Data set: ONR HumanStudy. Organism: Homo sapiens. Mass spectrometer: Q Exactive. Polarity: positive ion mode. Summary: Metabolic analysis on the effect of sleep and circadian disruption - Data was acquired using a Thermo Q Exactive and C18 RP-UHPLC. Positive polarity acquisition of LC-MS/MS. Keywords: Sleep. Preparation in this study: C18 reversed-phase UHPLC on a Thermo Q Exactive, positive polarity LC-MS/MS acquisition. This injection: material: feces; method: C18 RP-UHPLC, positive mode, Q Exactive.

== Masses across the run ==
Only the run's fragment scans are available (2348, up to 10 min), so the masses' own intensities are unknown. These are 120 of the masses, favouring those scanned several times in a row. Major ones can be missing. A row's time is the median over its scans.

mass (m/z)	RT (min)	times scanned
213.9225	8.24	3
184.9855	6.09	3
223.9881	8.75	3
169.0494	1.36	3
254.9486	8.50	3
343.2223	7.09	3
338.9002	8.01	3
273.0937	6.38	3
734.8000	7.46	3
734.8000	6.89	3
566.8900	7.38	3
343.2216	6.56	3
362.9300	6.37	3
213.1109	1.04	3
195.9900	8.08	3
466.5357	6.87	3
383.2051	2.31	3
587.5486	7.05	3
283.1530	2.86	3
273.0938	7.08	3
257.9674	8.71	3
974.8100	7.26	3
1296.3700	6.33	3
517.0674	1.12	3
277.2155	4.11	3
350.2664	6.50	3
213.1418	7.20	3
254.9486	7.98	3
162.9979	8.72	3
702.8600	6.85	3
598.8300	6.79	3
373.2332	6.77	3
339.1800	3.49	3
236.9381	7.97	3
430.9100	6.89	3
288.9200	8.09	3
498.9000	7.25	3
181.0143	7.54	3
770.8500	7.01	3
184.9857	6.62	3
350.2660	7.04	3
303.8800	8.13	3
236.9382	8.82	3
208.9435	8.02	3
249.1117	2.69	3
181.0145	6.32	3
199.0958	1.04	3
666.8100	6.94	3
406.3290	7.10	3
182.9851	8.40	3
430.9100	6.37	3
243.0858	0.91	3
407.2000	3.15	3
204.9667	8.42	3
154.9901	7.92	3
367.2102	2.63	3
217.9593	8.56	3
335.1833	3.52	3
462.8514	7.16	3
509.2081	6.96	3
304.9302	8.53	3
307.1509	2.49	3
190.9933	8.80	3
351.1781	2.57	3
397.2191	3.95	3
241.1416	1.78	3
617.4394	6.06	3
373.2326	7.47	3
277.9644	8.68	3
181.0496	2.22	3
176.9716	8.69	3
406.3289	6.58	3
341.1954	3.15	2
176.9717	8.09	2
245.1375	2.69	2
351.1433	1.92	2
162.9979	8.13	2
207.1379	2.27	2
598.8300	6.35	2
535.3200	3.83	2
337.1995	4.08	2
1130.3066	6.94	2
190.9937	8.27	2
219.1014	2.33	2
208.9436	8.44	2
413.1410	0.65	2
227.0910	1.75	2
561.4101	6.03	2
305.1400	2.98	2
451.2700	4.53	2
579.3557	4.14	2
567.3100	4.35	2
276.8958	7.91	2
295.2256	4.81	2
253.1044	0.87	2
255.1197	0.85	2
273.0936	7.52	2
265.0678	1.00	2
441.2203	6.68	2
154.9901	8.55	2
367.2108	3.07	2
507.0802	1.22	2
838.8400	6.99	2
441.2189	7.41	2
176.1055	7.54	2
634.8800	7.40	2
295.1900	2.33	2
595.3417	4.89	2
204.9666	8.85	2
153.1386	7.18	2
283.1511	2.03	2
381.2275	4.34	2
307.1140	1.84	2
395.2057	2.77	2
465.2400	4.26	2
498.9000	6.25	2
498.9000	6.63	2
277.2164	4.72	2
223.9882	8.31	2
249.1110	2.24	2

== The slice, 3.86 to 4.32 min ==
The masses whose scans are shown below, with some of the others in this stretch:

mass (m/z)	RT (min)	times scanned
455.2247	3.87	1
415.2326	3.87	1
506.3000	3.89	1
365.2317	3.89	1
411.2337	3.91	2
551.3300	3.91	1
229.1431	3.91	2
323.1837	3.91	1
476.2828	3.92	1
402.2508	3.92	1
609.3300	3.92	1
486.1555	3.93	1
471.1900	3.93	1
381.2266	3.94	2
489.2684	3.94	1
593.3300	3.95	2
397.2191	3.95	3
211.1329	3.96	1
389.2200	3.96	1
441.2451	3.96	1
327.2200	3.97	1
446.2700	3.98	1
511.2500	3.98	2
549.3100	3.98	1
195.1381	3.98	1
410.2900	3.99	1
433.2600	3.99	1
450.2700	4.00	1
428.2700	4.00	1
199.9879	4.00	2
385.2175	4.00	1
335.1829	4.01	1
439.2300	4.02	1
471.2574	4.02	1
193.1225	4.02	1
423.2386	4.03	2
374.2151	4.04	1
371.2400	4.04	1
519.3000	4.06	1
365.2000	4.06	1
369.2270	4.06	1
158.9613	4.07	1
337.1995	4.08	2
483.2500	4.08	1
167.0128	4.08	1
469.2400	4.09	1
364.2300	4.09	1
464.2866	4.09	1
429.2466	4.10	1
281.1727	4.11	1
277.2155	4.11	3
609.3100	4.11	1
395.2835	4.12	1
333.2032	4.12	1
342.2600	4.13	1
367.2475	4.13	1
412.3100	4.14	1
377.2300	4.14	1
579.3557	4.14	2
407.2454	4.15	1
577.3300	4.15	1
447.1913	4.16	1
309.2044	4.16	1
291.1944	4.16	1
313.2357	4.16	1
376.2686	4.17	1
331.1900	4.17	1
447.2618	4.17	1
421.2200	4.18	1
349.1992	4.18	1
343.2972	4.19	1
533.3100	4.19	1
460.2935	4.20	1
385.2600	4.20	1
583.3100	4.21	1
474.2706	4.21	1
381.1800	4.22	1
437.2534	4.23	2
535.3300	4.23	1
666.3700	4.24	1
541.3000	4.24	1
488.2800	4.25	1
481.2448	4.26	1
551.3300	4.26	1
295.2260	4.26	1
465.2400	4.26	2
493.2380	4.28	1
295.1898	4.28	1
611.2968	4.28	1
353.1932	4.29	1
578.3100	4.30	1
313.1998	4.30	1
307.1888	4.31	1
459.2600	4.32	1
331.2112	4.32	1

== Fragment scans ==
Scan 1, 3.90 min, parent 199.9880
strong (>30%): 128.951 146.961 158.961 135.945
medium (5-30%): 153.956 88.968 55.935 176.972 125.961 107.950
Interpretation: Likely inorganic or metal-containing ion. Confidence 0.80.

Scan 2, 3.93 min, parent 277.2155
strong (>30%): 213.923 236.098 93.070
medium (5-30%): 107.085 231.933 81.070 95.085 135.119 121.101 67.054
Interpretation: The ion is C18H29O2+. Confidence 0.90.
Annotated peaks: m/z 107.085 C8H11+; m/z 95.085 C7H11+; m/z 93.070 C7H9+; m/z 81.070 C6H9+; m/z 67.054 C5H7+

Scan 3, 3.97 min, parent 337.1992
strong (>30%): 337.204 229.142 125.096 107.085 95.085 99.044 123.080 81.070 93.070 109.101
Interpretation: Tentative composition C19H29O5+. The call may need more than this one scan. Confidence 0.51.
Annotated peaks: m/z 337.204 C19H29O5+ precursor; m/z 229.142 C12H21O4+; m/z 109.101 C8H13+; m/z 107.085 C8H11+; m/z 99.044 C5H7O2+; m/z 95.085 C7H11+; m/z 93.070 C7H9+; m/z 81.070 C6H9+

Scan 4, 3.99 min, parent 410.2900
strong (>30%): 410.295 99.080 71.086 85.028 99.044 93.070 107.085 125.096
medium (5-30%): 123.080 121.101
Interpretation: Lipid: CAR 16:3;O (C23H39NO5, [M+H]+).
Annotated peaks: m/z 410.295 C23H40NO5+ precursor; m/z 107.085 C8H11+; m/z 99.080 C6H11O+; m/z 99.044 C5H7O2+; m/z 93.070 C7H9+; m/z 85.028 C4H5O2+; m/z 71.086 C5H11+

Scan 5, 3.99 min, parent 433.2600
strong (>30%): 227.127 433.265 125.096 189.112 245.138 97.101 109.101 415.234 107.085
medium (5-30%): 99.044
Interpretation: Small ions: 97.101 C7H13+. Tentative formulas, best first: C25H37O6+, score 0.20. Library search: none.

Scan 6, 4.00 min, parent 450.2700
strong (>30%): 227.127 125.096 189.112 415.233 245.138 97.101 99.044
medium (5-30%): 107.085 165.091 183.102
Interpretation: Tentative composition C21H40NO9+.
Annotated peaks: m/z 415.233 C21H35O8+ (H2O + NH3 lost); m/z 245.138 C12H21O5+; m/z 227.127 C12H19O4+; m/z 189.112 C9H17O4+; m/z 183.102 C10H15O3+; m/z 165.091 C10H13O2+; m/z 107.085 C8H11+; m/z 99.044 C5H7O2+; m/z 97.101 C7H13+

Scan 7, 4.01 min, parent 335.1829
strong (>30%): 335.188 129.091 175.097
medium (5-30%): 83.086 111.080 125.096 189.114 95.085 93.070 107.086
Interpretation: Small ions: 83.086 C6H11+. Formula: undetermined. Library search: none.

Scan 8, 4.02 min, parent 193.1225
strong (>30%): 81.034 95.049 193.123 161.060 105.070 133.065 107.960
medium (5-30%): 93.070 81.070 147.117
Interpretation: The ion is C12H17O2+. Confidence 1.00.
Annotated peaks: m/z 193.123 C12H17O2+ precursor; m/z 147.117 C11H15+ (CH2O2 lost); m/z 133.065 C9H9O+ (C3H8O lost); m/z 105.070 C8H9+ (C4H8O2 lost); m/z 95.049 C6H7O+ (C6H10O lost); m/z 93.070 C7H9+; m/z 81.070 C6H9+; m/z 81.034 C5H5O+

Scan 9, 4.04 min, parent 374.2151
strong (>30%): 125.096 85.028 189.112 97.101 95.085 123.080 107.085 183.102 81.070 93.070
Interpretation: The ion is C18H32NO7+. Confidence 0.92.
Annotated peaks: m/z 189.112 C9H17O4+; m/z 183.102 C10H15O3+; m/z 107.085 C8H11+; m/z 97.101 C7H13+; m/z 95.085 C7H11+; m/z 93.070 C7H9+; m/z 85.028 C4H5O2+; m/z 81.070 C6H9+

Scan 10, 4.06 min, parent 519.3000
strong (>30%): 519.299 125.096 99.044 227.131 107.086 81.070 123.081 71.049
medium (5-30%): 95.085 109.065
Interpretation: Formula: undetermined. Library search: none.

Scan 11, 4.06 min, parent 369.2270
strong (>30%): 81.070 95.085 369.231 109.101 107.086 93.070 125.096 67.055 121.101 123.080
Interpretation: The ion is C20H33O6+. This ion alone may not settle the call. Confidence 0.92.
Annotated peaks: m/z 369.231 C20H33O6+ precursor; m/z 109.101 C8H13+; m/z 107.086 C8H11+; m/z 95.085 C7H11+; m/z 93.070 C7H9+; m/z 81.070 C6H9+; m/z 67.055 C5H7+

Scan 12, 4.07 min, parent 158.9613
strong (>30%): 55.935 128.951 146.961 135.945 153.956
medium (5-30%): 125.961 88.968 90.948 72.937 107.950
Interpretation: Likely salt cluster ion. Confidence 0.80.

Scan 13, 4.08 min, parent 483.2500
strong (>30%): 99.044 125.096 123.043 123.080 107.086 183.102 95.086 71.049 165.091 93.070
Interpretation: Formula: undetermined. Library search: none.

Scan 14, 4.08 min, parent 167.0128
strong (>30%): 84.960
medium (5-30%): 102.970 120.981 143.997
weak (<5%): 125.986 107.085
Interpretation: Likely inorganic or metal-containing ion. Confidence 0.80.

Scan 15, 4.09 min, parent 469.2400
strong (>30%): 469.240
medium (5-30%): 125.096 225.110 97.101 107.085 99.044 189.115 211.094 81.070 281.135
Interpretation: Likely formula C22H38O9 ([M+Na]+, ion C22H38NaO9+). Confidence 0.90.
Annotated peaks: m/z 469.240 C22H38NaO9+ precursor; m/z 281.135 C13H22NaO5+; m/z 211.094 C9H16NaO4+; m/z 107.085 C8H11+; m/z 99.044 C5H7O2+; m/z 97.101 C7H13+; m/z 81.070 C6H9+

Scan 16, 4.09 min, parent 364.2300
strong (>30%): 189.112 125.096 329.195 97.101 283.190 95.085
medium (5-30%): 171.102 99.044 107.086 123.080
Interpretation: Likely formula C17H30O7 ([M+NH4]+, ion C17H34NO7+). Confidence 0.98.
Annotated peaks: m/z 329.195 C17H29O6+ (H2O + NH3 lost); m/z 283.190 C16H27O4+; m/z 189.112 C9H17O4+; m/z 171.102 C9H15O3+; m/z 107.086 C8H11+; m/z 99.044 C5H7O2+; m/z 97.101 C7H13+; m/z 95.085 C7H11+

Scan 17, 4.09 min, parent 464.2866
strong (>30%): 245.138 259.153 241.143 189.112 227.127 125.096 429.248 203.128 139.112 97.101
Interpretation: Comes out with scan 15, and together they fit one molecule, C22H38O9, as [M+Na]+ there and [M+NH4]+ here. So this ion is probably C22H42NO9+.
Annotated peaks: m/z 429.248 C22H37O8+ (H2O + NH3 lost); m/z 259.153 C13H23O5+; m/z 245.138 C12H21O5+; m/z 241.143 C13H21O4+; m/z 227.127 C12H19O4+; m/z 203.128 C10H19O4+; m/z 189.112 C9H17O4+; m/z 139.112 C9H15O+; m/z 97.101 C7H13+

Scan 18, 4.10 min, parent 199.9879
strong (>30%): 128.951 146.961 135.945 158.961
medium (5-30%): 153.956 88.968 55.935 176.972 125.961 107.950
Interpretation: Likely inorganic or metal-containing ion. Confidence 0.80.

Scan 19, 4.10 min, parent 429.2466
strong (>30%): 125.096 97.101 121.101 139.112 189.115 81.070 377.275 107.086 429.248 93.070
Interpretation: The ion is C22H37O8+. This scan alone may not settle the call. Confidence 0.96.
Annotated peaks: m/z 429.248 C22H37O8+ precursor; m/z 139.112 C9H15O+; m/z 107.086 C8H11+; m/z 97.101 C7H13+; m/z 93.070 C7H9+; m/z 81.070 C6H9+

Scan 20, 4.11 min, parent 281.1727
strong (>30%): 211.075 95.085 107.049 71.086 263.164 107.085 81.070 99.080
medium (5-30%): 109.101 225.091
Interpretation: Tentative composition C16H25O4+. Confidence 0.73.
Annotated peaks: m/z 263.164 C16H23O3+ (H2O lost); m/z 109.101 C8H13+; m/z 107.085 C8H11+; m/z 107.049 C7H7O+; m/z 99.080 C6H11O+; m/z 95.085 C7H11+; m/z 81.070 C6H9+; m/z 71.086 C5H11+

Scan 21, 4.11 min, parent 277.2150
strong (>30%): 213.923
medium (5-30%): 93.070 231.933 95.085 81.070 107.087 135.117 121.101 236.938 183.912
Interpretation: The ion is C18H29O2+. Confidence 0.90.
Annotated peaks: m/z 135.117 C10H15+; m/z 107.087 C8H11+; m/z 95.085 C7H11+; m/z 93.070 C7H9+; m/z 81.070 C6H9+

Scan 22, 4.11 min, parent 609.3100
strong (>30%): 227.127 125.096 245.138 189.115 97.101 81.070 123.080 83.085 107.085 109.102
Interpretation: Small ions: 109.102 C8H13+, 97.101 C7H13+, 83.085 C6H11+. Formula: undetermined. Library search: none.

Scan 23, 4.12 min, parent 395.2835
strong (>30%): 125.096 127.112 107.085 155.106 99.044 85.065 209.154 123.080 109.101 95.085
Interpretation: Formula: undetermined. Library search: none.

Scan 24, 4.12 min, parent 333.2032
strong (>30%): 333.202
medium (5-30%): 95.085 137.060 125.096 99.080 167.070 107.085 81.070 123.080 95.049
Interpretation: Tentative composition C20H29O4+. This scan alone may not settle the call. Confidence 0.63.
Annotated peaks: m/z 333.202 C20H29O4+ precursor; m/z 167.070 C9H11O3+; m/z 137.060 C8H9O2+; m/z 107.085 C8H11+; m/z 99.080 C6H11O+; m/z 95.085 C7H11+; m/z 95.049 C6H7O+; m/z 81.070 C6H9+

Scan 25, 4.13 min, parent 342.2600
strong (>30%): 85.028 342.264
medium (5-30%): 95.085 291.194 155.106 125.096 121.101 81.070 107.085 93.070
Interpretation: Tentative composition C19H36NO4+. This scan alone may not settle the call. Confidence 0.74.
Annotated peaks: m/z 342.264 C19H36NO4+ precursor; m/z 155.106 C9H15O2+; m/z 107.085 C8H11+; m/z 95.085 C7H11+; m/z 93.070 C7H9+; m/z 85.028 C4H5O2+; m/z 81.070 C6H9+

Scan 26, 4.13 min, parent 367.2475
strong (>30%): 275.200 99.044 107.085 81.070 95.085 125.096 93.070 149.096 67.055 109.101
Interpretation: The ion is C21H35O5+. This scan alone may not settle the call. Confidence 0.96.
Annotated peaks: m/z 275.200 C18H27O2+ (C3H8O3 lost); m/z 149.096 C10H13O+; m/z 109.101 C8H13+; m/z 107.085 C8H11+; m/z 99.044 C5H7O2+; m/z 95.085 C7H11+; m/z 93.070 C7H9+; m/z 81.070 C6H9+; m/z 67.055 C5H7+

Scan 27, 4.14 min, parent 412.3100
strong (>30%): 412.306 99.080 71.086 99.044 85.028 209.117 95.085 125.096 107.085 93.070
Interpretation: Likely formula C23H41NO5 ([M+H]+, ion C23H42NO5+). Confidence 0.76.
Annotated peaks: m/z 412.306 C23H42NO5+ precursor; m/z 209.117 C12H17O3+; m/z 107.085 C8H11+; m/z 99.080 C6H11O+; m/z 99.044 C5H7O2+; m/z 95.085 C7H11+; m/z 93.070 C7H9+; m/z 85.028 C4H5O2+; m/z 71.086 C5H11+

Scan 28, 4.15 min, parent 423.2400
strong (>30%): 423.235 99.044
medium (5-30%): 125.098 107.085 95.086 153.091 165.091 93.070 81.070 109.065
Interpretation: Small ions: 95.086 C7H11+. Tentative formulas, best first: C23H35O7+, score 0.09. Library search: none. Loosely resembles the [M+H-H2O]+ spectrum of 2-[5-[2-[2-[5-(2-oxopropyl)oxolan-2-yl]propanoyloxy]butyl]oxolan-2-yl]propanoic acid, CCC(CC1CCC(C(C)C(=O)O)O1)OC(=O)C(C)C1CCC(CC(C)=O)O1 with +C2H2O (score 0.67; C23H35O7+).

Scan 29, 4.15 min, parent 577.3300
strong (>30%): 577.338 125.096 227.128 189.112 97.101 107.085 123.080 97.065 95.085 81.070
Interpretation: Small ions: 97.101 C7H13+. Tentative formulas, best first: C39H45O4+, score 0.12. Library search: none.

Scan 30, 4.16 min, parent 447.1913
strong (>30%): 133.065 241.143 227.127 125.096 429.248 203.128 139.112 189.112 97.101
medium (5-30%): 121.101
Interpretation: Small ions: 97.101 C7H13+. Formula: undetermined. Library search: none.

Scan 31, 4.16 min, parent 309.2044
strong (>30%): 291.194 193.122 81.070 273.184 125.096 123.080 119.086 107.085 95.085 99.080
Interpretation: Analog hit: FA 18:3;O2 | [M+H-H2O]+ | delta +15.9949 | +O. That gives C18H29O4+. The formula is firmer than the structure.
Annotated peaks: m/z 291.194 C18H27O3+ (H2O lost); m/z 193.122 C12H17O2+; m/z 119.086 C9H11+; m/z 107.085 C8H11+; m/z 99.080 C6H11O+; m/z 95.085 C7H11+; m/z 81.070 C6H9+

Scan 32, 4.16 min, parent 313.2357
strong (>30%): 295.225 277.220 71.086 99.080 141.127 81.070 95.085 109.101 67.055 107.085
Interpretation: The ion is C18H33O4+. Confidence 1.00.
Annotated peaks: m/z 295.225 C18H31O3+ (H2O lost); m/z 141.127 C9H17O+; m/z 109.101 C8H13+; m/z 107.085 C8H11+; m/z 99.080 C6H11O+; m/z 95.085 C7H11+; m/z 81.070 C6H9+; m/z 71.086 C5H11+; m/z 67.055 C5H7+

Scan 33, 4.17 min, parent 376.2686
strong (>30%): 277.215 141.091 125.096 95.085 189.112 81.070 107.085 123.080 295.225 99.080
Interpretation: Tentative composition C19H38NO6+. The call may need more than this one scan. Confidence 0.65.
Annotated peaks: m/z 295.225 C18H31O3+; m/z 277.215 C18H29O2+; m/z 189.112 C9H17O4+; m/z 141.091 C8H13O2+; m/z 107.085 C8H11+; m/z 99.080 C6H11O+; m/z 95.085 C7H11+; m/z 81.070 C6H9+

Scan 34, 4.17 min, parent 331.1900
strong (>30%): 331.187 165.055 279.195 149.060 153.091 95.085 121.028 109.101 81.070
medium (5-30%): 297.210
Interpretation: Tentative composition C18H28NaO4+. This ion alone may not settle the call. Confidence 0.83.
Annotated peaks: m/z 331.187 C18H28NaO4+ precursor; m/z 165.055 C9H9O3+; m/z 153.091 C9H13O2+; m/z 149.060 C9H9O2+; m/z 121.028 C7H5O2+; m/z 109.101 C8H13+; m/z 95.085 C7H11+; m/z 81.070 C6H9+

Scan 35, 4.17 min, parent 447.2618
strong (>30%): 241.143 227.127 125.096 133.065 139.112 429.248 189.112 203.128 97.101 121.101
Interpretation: Tentative composition C22H39O9+.
Annotated peaks: m/z 429.248 C22H37O8+ (H2O lost); m/z 241.143 C13H21O4+; m/z 227.127 C12H19O4+; m/z 203.128 C10H19O4+; m/z 189.112 C9H17O4+; m/z 139.112 C9H15O+; m/z 133.065 C9H9O+; m/z 97.101 C7H13+

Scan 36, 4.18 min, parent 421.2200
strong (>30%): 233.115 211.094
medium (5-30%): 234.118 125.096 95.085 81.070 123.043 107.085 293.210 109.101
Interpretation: Formula: undetermined. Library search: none.

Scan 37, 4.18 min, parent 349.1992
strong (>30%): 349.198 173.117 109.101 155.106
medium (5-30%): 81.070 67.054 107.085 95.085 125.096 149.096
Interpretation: Tentative composition C18H30NaO5+. Confidence 0.67.
Annotated peaks: m/z 349.198 C18H30NaO5+ precursor; m/z 173.117 C9H17O3+; m/z 155.106 C9H15O2+; m/z 149.096 C10H13O+; m/z 109.101 C8H13+; m/z 107.085 C8H11+; m/z 95.085 C7H11+; m/z 81.070 C6H9+; m/z 67.054 C5H7+

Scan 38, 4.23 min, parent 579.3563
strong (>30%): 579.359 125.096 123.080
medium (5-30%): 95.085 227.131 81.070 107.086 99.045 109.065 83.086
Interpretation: Small ions: 83.086 C6H11+. Formula: undetermined. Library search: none.

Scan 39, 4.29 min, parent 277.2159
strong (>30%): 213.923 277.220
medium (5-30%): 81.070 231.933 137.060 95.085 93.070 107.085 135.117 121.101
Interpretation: The ion is C18H29O2+. Confidence 0.90.
Annotated peaks: m/z 137.060 C8H9O2+; m/z 135.117 C10H15+; m/z 107.085 C8H11+; m/z 95.085 C7H11+; m/z 93.070 C7H9+; m/z 81.070 C6H9+

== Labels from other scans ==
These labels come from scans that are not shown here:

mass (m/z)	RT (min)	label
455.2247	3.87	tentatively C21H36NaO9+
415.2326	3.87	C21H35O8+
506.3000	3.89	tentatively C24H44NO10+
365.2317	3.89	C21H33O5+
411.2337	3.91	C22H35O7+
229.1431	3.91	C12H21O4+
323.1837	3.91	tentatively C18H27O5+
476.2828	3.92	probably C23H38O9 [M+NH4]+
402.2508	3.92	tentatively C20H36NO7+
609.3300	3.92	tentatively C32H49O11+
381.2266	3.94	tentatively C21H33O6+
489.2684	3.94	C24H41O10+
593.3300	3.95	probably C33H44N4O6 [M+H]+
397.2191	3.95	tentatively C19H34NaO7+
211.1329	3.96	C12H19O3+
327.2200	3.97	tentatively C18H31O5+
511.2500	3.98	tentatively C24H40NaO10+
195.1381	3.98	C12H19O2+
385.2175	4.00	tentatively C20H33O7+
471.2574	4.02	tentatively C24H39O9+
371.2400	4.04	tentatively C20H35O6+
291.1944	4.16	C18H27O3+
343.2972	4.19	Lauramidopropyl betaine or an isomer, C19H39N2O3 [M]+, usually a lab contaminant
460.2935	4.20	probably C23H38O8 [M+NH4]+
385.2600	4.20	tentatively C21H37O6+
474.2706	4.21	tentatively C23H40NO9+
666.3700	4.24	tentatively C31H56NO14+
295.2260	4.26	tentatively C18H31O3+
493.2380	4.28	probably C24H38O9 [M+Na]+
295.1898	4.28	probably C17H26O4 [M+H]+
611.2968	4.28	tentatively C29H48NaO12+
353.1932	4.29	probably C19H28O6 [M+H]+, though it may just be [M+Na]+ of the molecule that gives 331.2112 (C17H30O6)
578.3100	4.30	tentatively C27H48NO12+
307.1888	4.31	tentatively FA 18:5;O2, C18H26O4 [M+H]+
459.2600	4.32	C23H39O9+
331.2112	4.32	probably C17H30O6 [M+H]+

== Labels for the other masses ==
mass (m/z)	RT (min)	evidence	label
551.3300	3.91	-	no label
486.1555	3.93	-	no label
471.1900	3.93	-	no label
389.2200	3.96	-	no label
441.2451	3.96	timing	probably [M+H-H2O]+ of the molecule that gives 476.2828 (C23H38O9)
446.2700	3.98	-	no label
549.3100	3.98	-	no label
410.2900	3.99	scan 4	CAR 16:3;O, C23H39NO5 [M+H]+
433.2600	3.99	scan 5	no label
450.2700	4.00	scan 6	tentatively C21H40NO9+
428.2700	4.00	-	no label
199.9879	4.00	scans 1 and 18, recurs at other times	probably an inorganic or metal-containing ion (perhaps background, or a peak's tail)
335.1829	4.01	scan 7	no label
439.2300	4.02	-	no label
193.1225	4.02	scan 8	C12H17O2+
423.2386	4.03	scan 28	no label
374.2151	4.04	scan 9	C18H32NO7+
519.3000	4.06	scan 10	no label
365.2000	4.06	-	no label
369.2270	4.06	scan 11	probably C20H33O6+
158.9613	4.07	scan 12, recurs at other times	probably a salt cluster ion (perhaps background, or a peak's tail)
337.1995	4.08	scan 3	tentatively C19H29O5+
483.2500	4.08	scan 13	no label
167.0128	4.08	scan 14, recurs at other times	probably an inorganic or metal-containing ion (perhaps background, or a peak's tail)
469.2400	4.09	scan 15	probably C22H38O9 [M+Na]+
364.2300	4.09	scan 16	probably C17H30O7 [M+NH4]+
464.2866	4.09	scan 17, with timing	probably [M+NH4]+ of the molecule that gives 469.2400 (C22H38O9)
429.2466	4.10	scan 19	probably C22H37O8+
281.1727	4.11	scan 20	tentatively C16H25O4+
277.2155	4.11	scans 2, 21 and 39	C18H29O2+
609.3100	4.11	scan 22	no label
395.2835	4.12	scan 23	no label
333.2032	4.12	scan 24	tentatively C20H29O4+
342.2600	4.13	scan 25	tentatively C19H36NO4+
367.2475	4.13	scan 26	probably C21H35O5+
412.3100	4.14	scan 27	probably C23H41NO5 [M+H]+
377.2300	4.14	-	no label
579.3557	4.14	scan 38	no label
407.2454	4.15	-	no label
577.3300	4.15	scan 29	no label
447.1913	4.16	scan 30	no label
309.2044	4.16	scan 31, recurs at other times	C18H29O4+ (perhaps background, or a peak's tail)
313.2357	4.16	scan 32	C18H33O4+
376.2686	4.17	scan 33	tentatively C19H38NO6+
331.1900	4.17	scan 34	tentatively C18H28NaO4+
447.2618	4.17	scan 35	tentatively C22H39O9+
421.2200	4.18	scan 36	no label
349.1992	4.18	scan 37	tentatively C18H30NaO5+
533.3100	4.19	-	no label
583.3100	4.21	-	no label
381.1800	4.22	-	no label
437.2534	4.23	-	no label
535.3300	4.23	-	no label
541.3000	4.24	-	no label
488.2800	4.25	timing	probably [M+NH4]+ of the molecule that gives 493.2380 (C24H38O9)
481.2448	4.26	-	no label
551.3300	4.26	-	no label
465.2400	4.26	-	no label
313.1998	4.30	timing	probably [M+H-H2O]+ of the molecule that gives 331.2112 (C17H30O6)

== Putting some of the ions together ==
- At 3.92 min, 2 masses probably come from one molecule, C23H38O9: 476.2828 [M+NH4]+ and 441.2451 [M+H-H2O]+.
- At 4.09 min, 2 masses probably come from one molecule, C22H38O9: 469.2400 [M+Na]+ and 464.2866 [M+NH4]+.
- At 4.28 min, 2 masses probably come from one molecule, C24H38O9: 493.2380 [M+Na]+ and 488.2800 [M+NH4]+.
- At 4.32 min, 2 masses probably come from one molecule, C17H30O6: 331.2112 [M+H]+ and 313.1998 [M+H-H2O]+.